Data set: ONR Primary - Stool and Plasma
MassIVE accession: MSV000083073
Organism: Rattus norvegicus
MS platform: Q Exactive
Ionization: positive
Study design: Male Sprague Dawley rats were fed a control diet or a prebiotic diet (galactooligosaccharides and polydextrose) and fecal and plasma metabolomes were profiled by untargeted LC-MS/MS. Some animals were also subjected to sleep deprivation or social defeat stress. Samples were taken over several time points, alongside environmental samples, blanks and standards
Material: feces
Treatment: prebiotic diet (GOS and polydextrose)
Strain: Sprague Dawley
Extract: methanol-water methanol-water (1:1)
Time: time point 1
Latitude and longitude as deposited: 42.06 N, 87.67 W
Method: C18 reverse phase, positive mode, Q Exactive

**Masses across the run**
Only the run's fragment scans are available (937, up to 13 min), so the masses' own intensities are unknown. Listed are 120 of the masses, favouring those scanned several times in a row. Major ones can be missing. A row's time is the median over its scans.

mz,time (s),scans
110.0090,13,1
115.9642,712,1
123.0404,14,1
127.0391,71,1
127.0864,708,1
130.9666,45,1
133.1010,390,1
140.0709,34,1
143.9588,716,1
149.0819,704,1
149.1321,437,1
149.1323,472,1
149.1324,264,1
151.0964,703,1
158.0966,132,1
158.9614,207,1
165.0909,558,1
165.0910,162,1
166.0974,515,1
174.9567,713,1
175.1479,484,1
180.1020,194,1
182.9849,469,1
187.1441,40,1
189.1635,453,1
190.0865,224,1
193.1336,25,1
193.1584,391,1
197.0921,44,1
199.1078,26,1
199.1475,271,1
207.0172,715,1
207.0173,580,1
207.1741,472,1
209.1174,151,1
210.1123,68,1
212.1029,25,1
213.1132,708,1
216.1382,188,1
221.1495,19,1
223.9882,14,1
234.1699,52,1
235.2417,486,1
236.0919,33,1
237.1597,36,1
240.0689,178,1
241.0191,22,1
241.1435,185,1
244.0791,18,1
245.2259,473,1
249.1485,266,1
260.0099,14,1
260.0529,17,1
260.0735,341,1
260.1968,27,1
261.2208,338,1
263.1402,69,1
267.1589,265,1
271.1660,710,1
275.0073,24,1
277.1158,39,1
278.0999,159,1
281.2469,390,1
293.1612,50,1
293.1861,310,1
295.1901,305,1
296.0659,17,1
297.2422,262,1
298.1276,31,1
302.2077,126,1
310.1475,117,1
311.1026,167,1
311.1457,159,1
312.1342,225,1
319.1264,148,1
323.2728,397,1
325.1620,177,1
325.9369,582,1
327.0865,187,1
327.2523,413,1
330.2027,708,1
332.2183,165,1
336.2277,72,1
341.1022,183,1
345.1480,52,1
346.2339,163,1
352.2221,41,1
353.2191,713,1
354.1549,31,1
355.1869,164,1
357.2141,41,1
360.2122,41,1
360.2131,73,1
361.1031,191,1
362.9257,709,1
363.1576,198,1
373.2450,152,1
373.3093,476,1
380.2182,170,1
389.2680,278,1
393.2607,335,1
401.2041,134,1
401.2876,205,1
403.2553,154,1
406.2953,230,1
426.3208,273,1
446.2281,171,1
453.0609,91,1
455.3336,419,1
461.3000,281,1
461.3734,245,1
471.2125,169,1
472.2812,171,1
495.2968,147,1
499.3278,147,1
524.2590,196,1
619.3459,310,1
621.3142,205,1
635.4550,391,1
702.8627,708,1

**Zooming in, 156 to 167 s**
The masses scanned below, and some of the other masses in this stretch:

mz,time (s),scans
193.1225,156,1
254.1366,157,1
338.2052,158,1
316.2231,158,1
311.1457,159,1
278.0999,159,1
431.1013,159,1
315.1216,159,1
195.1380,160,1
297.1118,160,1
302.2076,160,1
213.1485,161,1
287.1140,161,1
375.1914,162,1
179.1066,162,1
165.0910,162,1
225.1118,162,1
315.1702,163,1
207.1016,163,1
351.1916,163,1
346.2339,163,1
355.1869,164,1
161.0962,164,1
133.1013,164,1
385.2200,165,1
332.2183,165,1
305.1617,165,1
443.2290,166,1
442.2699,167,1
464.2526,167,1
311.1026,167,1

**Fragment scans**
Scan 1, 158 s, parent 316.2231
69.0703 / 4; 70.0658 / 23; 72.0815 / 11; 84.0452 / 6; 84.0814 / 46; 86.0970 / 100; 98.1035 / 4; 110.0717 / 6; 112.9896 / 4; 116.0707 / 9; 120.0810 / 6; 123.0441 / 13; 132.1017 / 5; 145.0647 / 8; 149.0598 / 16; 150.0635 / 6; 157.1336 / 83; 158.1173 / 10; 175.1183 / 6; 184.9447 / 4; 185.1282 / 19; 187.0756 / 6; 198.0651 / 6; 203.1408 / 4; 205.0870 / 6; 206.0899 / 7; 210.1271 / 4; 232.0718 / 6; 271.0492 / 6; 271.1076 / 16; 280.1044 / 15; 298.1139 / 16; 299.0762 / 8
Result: Likely formula C15H29N3O4 ([M+H]+, ion C15H30N3O4+). A better scan would help confirm this. Confidence 0.89.
Fragment ions: 69.0703 = C5H9+; 70.0658 = C4H8N+; 72.0815 = C4H10N+; 84.0452 = C4H6NO+; 84.0814 = C5H10N+; 86.0970 = C5H12N+; 110.0717 = C5H8N3+; 116.0707 = C5H10NO2+; 120.0810 = C8H10N+; 123.0441 = C7H7O2+; 132.1017 = C6H14NO2+ (C9H16N2O2 lost); 145.0647 = C10H9O+; 149.0598 = C9H9O2+; 157.1336 = C8H17N2O+ (C7H13NO3 lost); 158.1173 = C8H16NO2+ (C7H14N2O2 lost); 185.1282 = C9H17N2O2+ (C6H13NO2 lost)

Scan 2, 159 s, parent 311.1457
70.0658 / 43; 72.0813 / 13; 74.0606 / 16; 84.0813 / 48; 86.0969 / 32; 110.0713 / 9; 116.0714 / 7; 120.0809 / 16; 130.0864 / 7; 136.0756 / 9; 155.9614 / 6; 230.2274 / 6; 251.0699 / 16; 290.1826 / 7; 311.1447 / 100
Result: Small ions: 116.0714 C5H10NO2+, 110.0713 C5H8N3+, 86.0969 C5H12N+, 84.0813 C5H10N+, 74.0606 C3H8NO+, 72.0813 C4H10N+, 70.0658 C4H8N+. Ranked ion formulas (unconfirmed): C12H19N6O4+ 0.26.

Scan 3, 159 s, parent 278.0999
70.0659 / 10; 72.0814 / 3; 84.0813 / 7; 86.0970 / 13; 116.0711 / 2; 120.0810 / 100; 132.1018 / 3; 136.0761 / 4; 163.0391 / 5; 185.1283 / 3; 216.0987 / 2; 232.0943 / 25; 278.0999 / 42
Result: Neutral losses: CH2O2 to 232.0943. Small ions: 120.0810 C8H10N+, 86.0970 C5H12N+, 84.0813 C5H10N+, 70.0659 C4H8N+. Ranked ion formulas (unconfirmed): C12H17NNaO5+ 0.14.

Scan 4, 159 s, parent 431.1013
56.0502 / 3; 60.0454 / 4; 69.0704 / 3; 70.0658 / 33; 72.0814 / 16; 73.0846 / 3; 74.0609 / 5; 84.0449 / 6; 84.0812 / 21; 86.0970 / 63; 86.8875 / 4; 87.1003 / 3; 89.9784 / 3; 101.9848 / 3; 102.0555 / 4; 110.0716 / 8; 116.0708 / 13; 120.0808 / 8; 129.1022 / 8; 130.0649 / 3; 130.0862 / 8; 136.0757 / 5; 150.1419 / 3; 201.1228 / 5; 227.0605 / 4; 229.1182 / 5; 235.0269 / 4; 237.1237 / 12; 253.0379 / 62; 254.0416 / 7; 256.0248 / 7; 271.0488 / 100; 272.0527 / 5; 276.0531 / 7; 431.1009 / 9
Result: Small ions: 120.0808 C8H10N+, 116.0708 C5H10NO2+, 86.0970 C5H12N+, 84.0812 C5H10N+, 84.0449 C4H6NO+, 72.0814 C4H10N+, 70.0658 C4H8N+. Ranked ion formulas (unconfirmed): C19H19N4O6S+ 0.38.

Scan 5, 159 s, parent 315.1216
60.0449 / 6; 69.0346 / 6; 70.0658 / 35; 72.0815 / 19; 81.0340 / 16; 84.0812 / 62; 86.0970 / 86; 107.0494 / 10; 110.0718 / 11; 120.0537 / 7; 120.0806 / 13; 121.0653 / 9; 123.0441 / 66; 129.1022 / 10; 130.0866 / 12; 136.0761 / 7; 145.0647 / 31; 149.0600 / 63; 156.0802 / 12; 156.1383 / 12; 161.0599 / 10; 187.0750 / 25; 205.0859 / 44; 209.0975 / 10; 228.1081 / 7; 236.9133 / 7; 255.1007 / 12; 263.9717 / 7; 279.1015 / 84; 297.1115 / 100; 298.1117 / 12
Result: Neutral losses: H2O to 297.1115, 2 H2O to 279.1015, C2H4O2 to 255.1007. Small ions: 156.0802 C11H10N+, 136.0761 C8H10NO+, 130.0866 C6H12NO2+, 121.0653 C8H9O+, 120.0806 C8H10N+, 107.0494 C7H7O+, 86.0970 C5H12N+, 84.0812 C5H10N+, 81.0340 C5H5O+, 72.0815 C4H10N+, 70.0658 C4H8N+, 60.0449 C2H6NO+. Ranked ion formulas (unconfirmed): C13H20ClN4O3+ 0.11.

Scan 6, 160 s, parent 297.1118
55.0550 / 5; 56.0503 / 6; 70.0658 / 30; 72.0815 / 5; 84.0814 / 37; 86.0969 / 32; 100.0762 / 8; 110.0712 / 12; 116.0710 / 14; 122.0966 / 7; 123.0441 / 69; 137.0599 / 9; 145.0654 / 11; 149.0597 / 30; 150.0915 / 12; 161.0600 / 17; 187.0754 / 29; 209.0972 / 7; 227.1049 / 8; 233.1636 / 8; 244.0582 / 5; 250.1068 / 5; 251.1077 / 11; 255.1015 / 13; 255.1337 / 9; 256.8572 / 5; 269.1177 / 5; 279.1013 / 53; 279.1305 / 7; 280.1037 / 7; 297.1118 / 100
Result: Neutral losses: H2O to 279.1013, C2H2O to 255.1015, CH2O2 to 251.1077. Small ions: 122.0966 C8H12N+, 116.0710 C5H10NO2+, 110.0712 C5H8N3+, 100.0762 C5H10NO+, 86.0969 C5H12N+, 84.0814 C5H10N+, 72.0815 C4H10N+, 70.0658 C4H8N+, 56.0503 C3H6N+, 55.0550 C4H7+.

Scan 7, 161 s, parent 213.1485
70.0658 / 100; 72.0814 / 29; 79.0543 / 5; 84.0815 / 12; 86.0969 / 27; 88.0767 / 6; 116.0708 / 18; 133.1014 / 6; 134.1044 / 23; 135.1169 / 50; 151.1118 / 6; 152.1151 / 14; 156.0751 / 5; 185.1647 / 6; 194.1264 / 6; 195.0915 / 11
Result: Small ions: 135.1169 C10H15+.

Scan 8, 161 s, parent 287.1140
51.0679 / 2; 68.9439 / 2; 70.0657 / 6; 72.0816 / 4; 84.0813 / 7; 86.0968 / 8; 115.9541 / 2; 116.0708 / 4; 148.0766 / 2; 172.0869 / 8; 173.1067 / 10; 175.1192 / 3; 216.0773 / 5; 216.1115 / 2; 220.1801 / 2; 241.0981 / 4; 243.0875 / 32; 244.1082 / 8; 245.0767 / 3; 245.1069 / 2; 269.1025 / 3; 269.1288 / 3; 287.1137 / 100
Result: Tentatively 10-(2-hydroxyethyl)-7,8-dimethylbenzo[g]pteridine-2,4-dione, Cc1cc2nc3c(=O)[nH]c(=O)nc-3n(CCO)c2cc1C (C14H14N4O3, [M+H]+). Confidence 0.62. Likely class: Pteridines and derivatives.
Possible structures for C14H14N4O3 [M+H]+ (probability): 10-(2-hydroxyethyl)-7,8-dimethylbenzo[g]pteridine-2,4-dione, Cc1cc2nc3c(=O)[nH]c(=O)nc-3n(CCO)c2cc1C, p=62%; none of these, p=38%
Fragment ions: 70.0657 = C4H8N+; 72.0816 = C4H10N+; 84.0813 = C5H10N+; 116.0708 = C5H10NO2+ (C9H5N3O lost); 148.0766 = C9H10NO+ (C5H5N3O2 lost); 172.0869 = C10H10N3+ (C4H5NO3 lost); 173.1067 = C11H13N2+ (C3H2N2O3 lost); 216.0773 = C11H10N3O2+ (C3H5NO lost); 243.0875 = C12H11N4O2+ (C2H4O lost); 244.1082 = C13H14N3O2+ (HNCO lost); 269.1025 = C14H13N4O2+ (H2O lost); 287.1137 = C14H15N4O3+ precursor

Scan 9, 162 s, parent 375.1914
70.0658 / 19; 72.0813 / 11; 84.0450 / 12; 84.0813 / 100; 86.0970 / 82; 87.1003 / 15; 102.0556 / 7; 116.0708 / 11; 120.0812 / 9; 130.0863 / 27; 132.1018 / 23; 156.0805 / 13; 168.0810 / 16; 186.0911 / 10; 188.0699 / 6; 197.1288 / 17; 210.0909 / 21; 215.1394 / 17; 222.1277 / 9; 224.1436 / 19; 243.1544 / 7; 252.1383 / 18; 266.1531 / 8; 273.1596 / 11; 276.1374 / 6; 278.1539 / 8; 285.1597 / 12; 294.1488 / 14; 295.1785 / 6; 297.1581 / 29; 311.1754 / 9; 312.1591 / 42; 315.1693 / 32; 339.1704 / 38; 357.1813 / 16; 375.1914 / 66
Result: Likely formula C20H26N2O5 ([M+H]+, ion C20H27N2O5+). Confidence 0.87.
Fragment ions: 70.0658 = C4H8N+; 72.0813 = C4H10N+; 84.0450 = C4H6NO+; 84.0813 = C5H10N+; 86.0970 = C5H12N+; 102.0556 = C4H8NO2+; 116.0708 = C5H10NO2+; 120.0812 = C8H10N+; 130.0863 = C6H12NO2+; 132.1018 = C6H14NO2+; 156.0805 = C11H10N+; 168.0810 = C12H10N+; 186.0911 = C12H12NO+ (C8H15NO4 lost); 197.1288 = C10H17N2O2+ (C10H10O3 lost); 210.0909 = C14H12NO+ (C6H15NO4 lost); 215.1394 = C10H19N2O3+ (C10H8O2 lost); 222.1277 = C16H16N+ (C4H11NO5 lost); 224.1436 = C16H18N+ (C4H9NO5 lost); 252.1383 = C17H18NO+ (C3H9NO4 lost); 266.1531 = C18H20NO+ (C2H7NO4 lost); 273.1596 = C16H21N2O2+ (C4H6O3 lost); 276.1374 = C19H18NO+; 278.1539 = C19H20NO+; 285.1597 = C17H21N2O2+ (C3H6O3 lost); 294.1488 = C19H20NO2+; 297.1581 = C15H23NO5+•; 311.1754 = C19H23N2O2+ (CH2O2 + H2O lost); 312.1591 = C19H22NO3+ (CH5NO2 lost); 315.1693 = C18H23N2O3+ (C2H4O2 lost); 339.1704 = C20H23N2O3+ (2 H2O lost); 357.1813 = C20H25N2O4+ (H2O lost); 375.1914 = C20H27N2O5+ precursor

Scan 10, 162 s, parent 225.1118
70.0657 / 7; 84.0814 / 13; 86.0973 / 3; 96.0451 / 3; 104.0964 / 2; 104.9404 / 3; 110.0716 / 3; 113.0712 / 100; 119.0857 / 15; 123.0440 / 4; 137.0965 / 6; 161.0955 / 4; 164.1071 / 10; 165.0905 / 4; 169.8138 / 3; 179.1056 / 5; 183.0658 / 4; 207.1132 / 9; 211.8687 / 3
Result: Small ions: 137.0965 C9H13O+, 119.0857 C9H11+, 84.0814 C5H10N+, 70.0657 C4H8N+.

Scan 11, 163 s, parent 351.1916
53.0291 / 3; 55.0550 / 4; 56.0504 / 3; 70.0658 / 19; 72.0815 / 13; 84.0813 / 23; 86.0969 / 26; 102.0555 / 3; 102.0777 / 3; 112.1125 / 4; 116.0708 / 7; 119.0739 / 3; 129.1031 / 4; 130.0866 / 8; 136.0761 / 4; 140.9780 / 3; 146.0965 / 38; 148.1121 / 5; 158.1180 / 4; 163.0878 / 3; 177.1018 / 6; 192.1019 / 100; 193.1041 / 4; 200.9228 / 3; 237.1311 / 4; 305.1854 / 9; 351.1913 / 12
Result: Likely formula C18H26N2O5 ([M+H]+, ion C18H27N2O5+). Confidence 0.84. Likely class: Carboxylic acids and derivatives.
Possible structures for C18H26N2O5 [M+H]+ (probability): CC(C)CC(NC(=O)C(C)NC(Cc1ccccc1)C(=O)O)C(=O)O (in silico), p=9%; CCC(C)C(NC(=O)C(C)NC(Cc1ccccc1)C(=O)O)C(=O)O (in silico), p=3%; none of these, p=88%
Fragment ions: 70.0658 = C4H8N+; 72.0815 = C4H10N+; 84.0813 = C5H10N+; 86.0969 = C5H12N+; 112.1125 = C7H14N+; 116.0708 = C5H10NO2+; 129.1031 = C6H13N2O+; 130.0866 = C6H12NO2+; 146.0965 = C10H12N+; 148.1121 = C10H14N+; 177.1018 = C10H13N2O+ (C8H14O4 lost); 192.1019 = C11H14NO2+ (C7H13NO3 lost); 305.1854 = C17H25N2O3+ (CH2O2 lost); 351.1913 = C18H27N2O5+ precursor

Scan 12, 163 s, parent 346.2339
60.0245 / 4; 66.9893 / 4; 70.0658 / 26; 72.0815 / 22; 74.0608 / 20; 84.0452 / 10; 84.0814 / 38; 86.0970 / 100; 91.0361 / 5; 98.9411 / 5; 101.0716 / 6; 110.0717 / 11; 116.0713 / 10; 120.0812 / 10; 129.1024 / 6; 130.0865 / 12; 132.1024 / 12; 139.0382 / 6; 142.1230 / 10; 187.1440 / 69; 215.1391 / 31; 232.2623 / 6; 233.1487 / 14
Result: Likely formula C16H31N3O5 ([M+H]+, ion C16H32N3O5+). Confidence 0.95.
Possible structures for C16H31N3O5 [M+H]+ (probability): Thr-Ile-Ile, CCC(C)C(NC(=O)C(NC(=O)C(N)C(C)O)C(C)CC)C(=O)O, p=13%; Thr-Ile-Leu, CCC(C)C(NC(=O)C(N)C(C)O)C(=O)NC(CC(C)C)C(=O)O, p=7%; Thr-Leu-Ile, CCC(C)C(NC(=O)C(CC(C)C)NC(=O)C(N)C(C)O)C(=O)O, p=5%; none of these, p=75%
Fragment ions: 70.0658 = C4H8N+; 72.0815 = C4H10N+; 74.0608 = C3H8NO+; 84.0452 = C4H6NO+; 84.0814 = C5H10N+; 86.0970 = C5H12N+; 101.0716 = C4H9N2O+; 110.0717 = C5H8N3+; 116.0713 = C5H10NO2+; 120.0812 = C8H10N+; 129.1024 = C6H13N2O+; 130.0865 = C6H12NO2+; 132.1024 = C6H14NO2+; 142.1230 = C8H16NO+; 187.1440 = C9H19N2O2+ (C7H13NO3 lost); 215.1391 = C10H19N2O3+ (C6H13NO2 lost)

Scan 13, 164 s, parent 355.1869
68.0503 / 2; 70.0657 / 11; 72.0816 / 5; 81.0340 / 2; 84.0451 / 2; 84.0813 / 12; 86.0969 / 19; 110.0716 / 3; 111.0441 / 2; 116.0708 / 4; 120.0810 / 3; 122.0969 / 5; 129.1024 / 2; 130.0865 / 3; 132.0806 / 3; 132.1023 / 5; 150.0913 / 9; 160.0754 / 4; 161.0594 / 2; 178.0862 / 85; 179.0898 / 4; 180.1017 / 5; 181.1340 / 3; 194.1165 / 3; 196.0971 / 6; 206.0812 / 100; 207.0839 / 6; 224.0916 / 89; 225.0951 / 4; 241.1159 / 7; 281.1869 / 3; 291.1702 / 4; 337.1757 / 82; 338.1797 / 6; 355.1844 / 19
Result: Ion formula probably C17H27N2O6+. Confidence 0.54.
Fragment ions: 70.0657 = C4H8N+; 72.0816 = C4H10N+; 84.0813 = C5H10N+; 86.0969 = C5H12N+; 122.0969 = C8H12N+; 132.1023 = C6H14NO2+; 150.0913 = C9H12NO+; 178.0862 = C10H12NO2+ (C7H15NO4 lost); 180.1017 = C10H14NO2+ (C7H13NO4 lost); 196.0971 = C10H14NO3+ (C7H13NO3 lost); 206.0812 = C11H12NO3+ (C6H15NO3 lost); 224.0916 = C11H14NO4+ (C6H13NO2 lost); 337.1757 = C17H25N2O5+ (H2O lost); 355.1844 = C17H27N2O6+ precursor

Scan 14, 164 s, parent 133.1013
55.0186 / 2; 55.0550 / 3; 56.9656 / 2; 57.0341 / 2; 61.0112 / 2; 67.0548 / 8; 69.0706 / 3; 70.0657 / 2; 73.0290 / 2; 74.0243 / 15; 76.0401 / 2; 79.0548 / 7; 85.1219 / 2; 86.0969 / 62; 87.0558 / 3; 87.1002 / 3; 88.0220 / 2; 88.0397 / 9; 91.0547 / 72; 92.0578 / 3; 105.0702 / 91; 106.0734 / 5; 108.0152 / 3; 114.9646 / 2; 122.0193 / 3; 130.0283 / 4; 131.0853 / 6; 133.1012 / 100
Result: Neutral losses: C2H4 to 105.0702, C3H6 to 91.0547. Small ions: 131.0853 C10H11+, 105.0702 C8H9+, 91.0547 C7H7+, 79.0548 C6H7+, 67.0548 C5H7+.

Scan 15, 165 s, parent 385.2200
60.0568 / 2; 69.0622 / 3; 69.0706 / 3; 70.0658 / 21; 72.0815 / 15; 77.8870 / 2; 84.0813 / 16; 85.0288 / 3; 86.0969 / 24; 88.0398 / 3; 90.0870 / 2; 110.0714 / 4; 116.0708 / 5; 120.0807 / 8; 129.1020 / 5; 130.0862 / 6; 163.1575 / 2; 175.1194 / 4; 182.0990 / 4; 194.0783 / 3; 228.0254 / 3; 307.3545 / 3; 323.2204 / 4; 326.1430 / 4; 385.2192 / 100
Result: Small ions: 120.0807 C8H10N+, 116.0708 C5H10NO2+, 110.0714 C5H8N3+, 88.0398 C3H6NO2+, 86.0969 C5H12N+, 85.0288 C4H5O2+, 84.0813 C5H10N+, 72.0815 C4H10N+, 70.0658 C4H8N+, 69.0706 C5H9+.

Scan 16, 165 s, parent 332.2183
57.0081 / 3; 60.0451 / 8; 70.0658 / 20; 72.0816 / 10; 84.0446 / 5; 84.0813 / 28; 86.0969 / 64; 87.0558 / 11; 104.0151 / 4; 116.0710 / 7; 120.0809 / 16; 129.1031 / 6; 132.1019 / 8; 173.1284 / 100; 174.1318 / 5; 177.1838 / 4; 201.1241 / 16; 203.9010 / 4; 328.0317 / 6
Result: Likely formula C15H29N3O5 ([M+H]+, ion C15H30N3O5+). Confidence 0.97. Likely class: Carboxylic acids and derivatives.
Possible structures for C15H29N3O5 [M+H]+ (probability): Ser-Ile-Ile, CCC(C)C(NC(=O)C(NC(=O)C(N)CO)C(C)CC)C(=O)O, p=6%; Ser-Leu-Leu, CC(C)CC(NC(=O)C(CC(C)C)NC(=O)C(N)CO)C(=O)O, p=5%; Ser-Leu-Ile, CCC(C)C(NC(=O)C(CC(C)C)NC(=O)C(N)CO)C(=O)O, p=4%; none of these, p=85%
Fragment ions: 60.0451 = C2H6NO+; 70.0658 = C4H8N+; 72.0816 = C4H10N+; 84.0446 = C4H6NO+; 84.0813 = C5H10N+; 86.0969 = C5H12N+; 87.0558 = C3H7N2O+; 116.0710 = C5H10NO2+; 120.0809 = C8H10N+; 129.1031 = C6H13N2O+; 132.1019 = C6H14NO2+; 173.1284 = C8H17N2O2+ (C7H13NO3 lost); 201.1241 = C9H17N2O3+ (C6H13NO2 lost)

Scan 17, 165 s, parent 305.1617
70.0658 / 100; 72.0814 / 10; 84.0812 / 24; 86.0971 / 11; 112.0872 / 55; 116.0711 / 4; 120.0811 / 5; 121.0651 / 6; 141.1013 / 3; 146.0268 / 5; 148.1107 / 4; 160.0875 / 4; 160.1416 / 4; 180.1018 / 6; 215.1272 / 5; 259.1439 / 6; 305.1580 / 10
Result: Ion formula probably C15H21N4O3+. Confidence 0.54.
Possible structures for C15H20N4O3 [M+H]+ (probability): COc1cc(C=CC(=O)NC2CCCN2C(=N)N)ccc1O (in silico), p=13%; none of these, p=87%
Fragment ions: 70.0658 = C4H8N+; 72.0814 = C4H10N+; 84.0812 = C5H10N+; 86.0971 = C5H12N+; 112.0872 = C5H10N3+ (C10H11NO3 lost); 120.0811 = C8H10N+ (C7H11N3O3 lost); 121.0651 = C8H9O+ (C7H12N4O2 lost); 180.1018 = C10H14NO2+ (C5H7N3O lost); 305.1580 = C15H21N4O3+ precursor

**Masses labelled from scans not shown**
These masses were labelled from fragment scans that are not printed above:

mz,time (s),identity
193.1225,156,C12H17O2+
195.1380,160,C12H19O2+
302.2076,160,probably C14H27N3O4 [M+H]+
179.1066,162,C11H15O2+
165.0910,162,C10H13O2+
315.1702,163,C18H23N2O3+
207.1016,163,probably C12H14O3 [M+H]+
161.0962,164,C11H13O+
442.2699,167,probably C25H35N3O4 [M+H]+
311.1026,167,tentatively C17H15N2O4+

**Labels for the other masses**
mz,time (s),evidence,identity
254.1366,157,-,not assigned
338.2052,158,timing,probably [M+Na]+ of the molecule that gives 316.2231 (C15H29N3O4)
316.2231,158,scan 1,probably C15H29N3O4 [M+H]+
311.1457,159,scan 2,not assigned
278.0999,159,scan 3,not assigned
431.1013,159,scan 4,not assigned
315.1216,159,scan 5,not assigned
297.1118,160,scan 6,not assigned
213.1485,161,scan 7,not assigned
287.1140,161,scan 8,"tentatively 10-(2-hydroxyethyl)-7,8-dimethylbenzo[g]pteridine-2,4-dione, C14H14N4O3 [M+H]+"
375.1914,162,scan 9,probably C20H26N2O5 [M+H]+
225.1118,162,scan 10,not assigned
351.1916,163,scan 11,probably C18H26N2O5 [M+H]+
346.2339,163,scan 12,probably C16H31N3O5 [M+H]+
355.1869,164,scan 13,tentatively C17H27N2O6+
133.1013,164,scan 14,not assigned
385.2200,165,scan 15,not assigned
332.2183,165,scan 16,probably C15H29N3O5 [M+H]+
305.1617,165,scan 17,tentatively C15H21N4O3+
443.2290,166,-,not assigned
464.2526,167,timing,probably [M+Na]+ of the molecule that gives 442.2699 (C25H35N3O4)

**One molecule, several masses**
- At 158 s, 2 masses probably come from one molecule, C15H29N3O4: 316.2231 [M+H]+ and 338.2052 [M+Na]+.
- At 167 s, 2 masses probably come from one molecule, C25H35N3O4: 442.2699 [M+H]+ and 464.2526 [M+Na]+.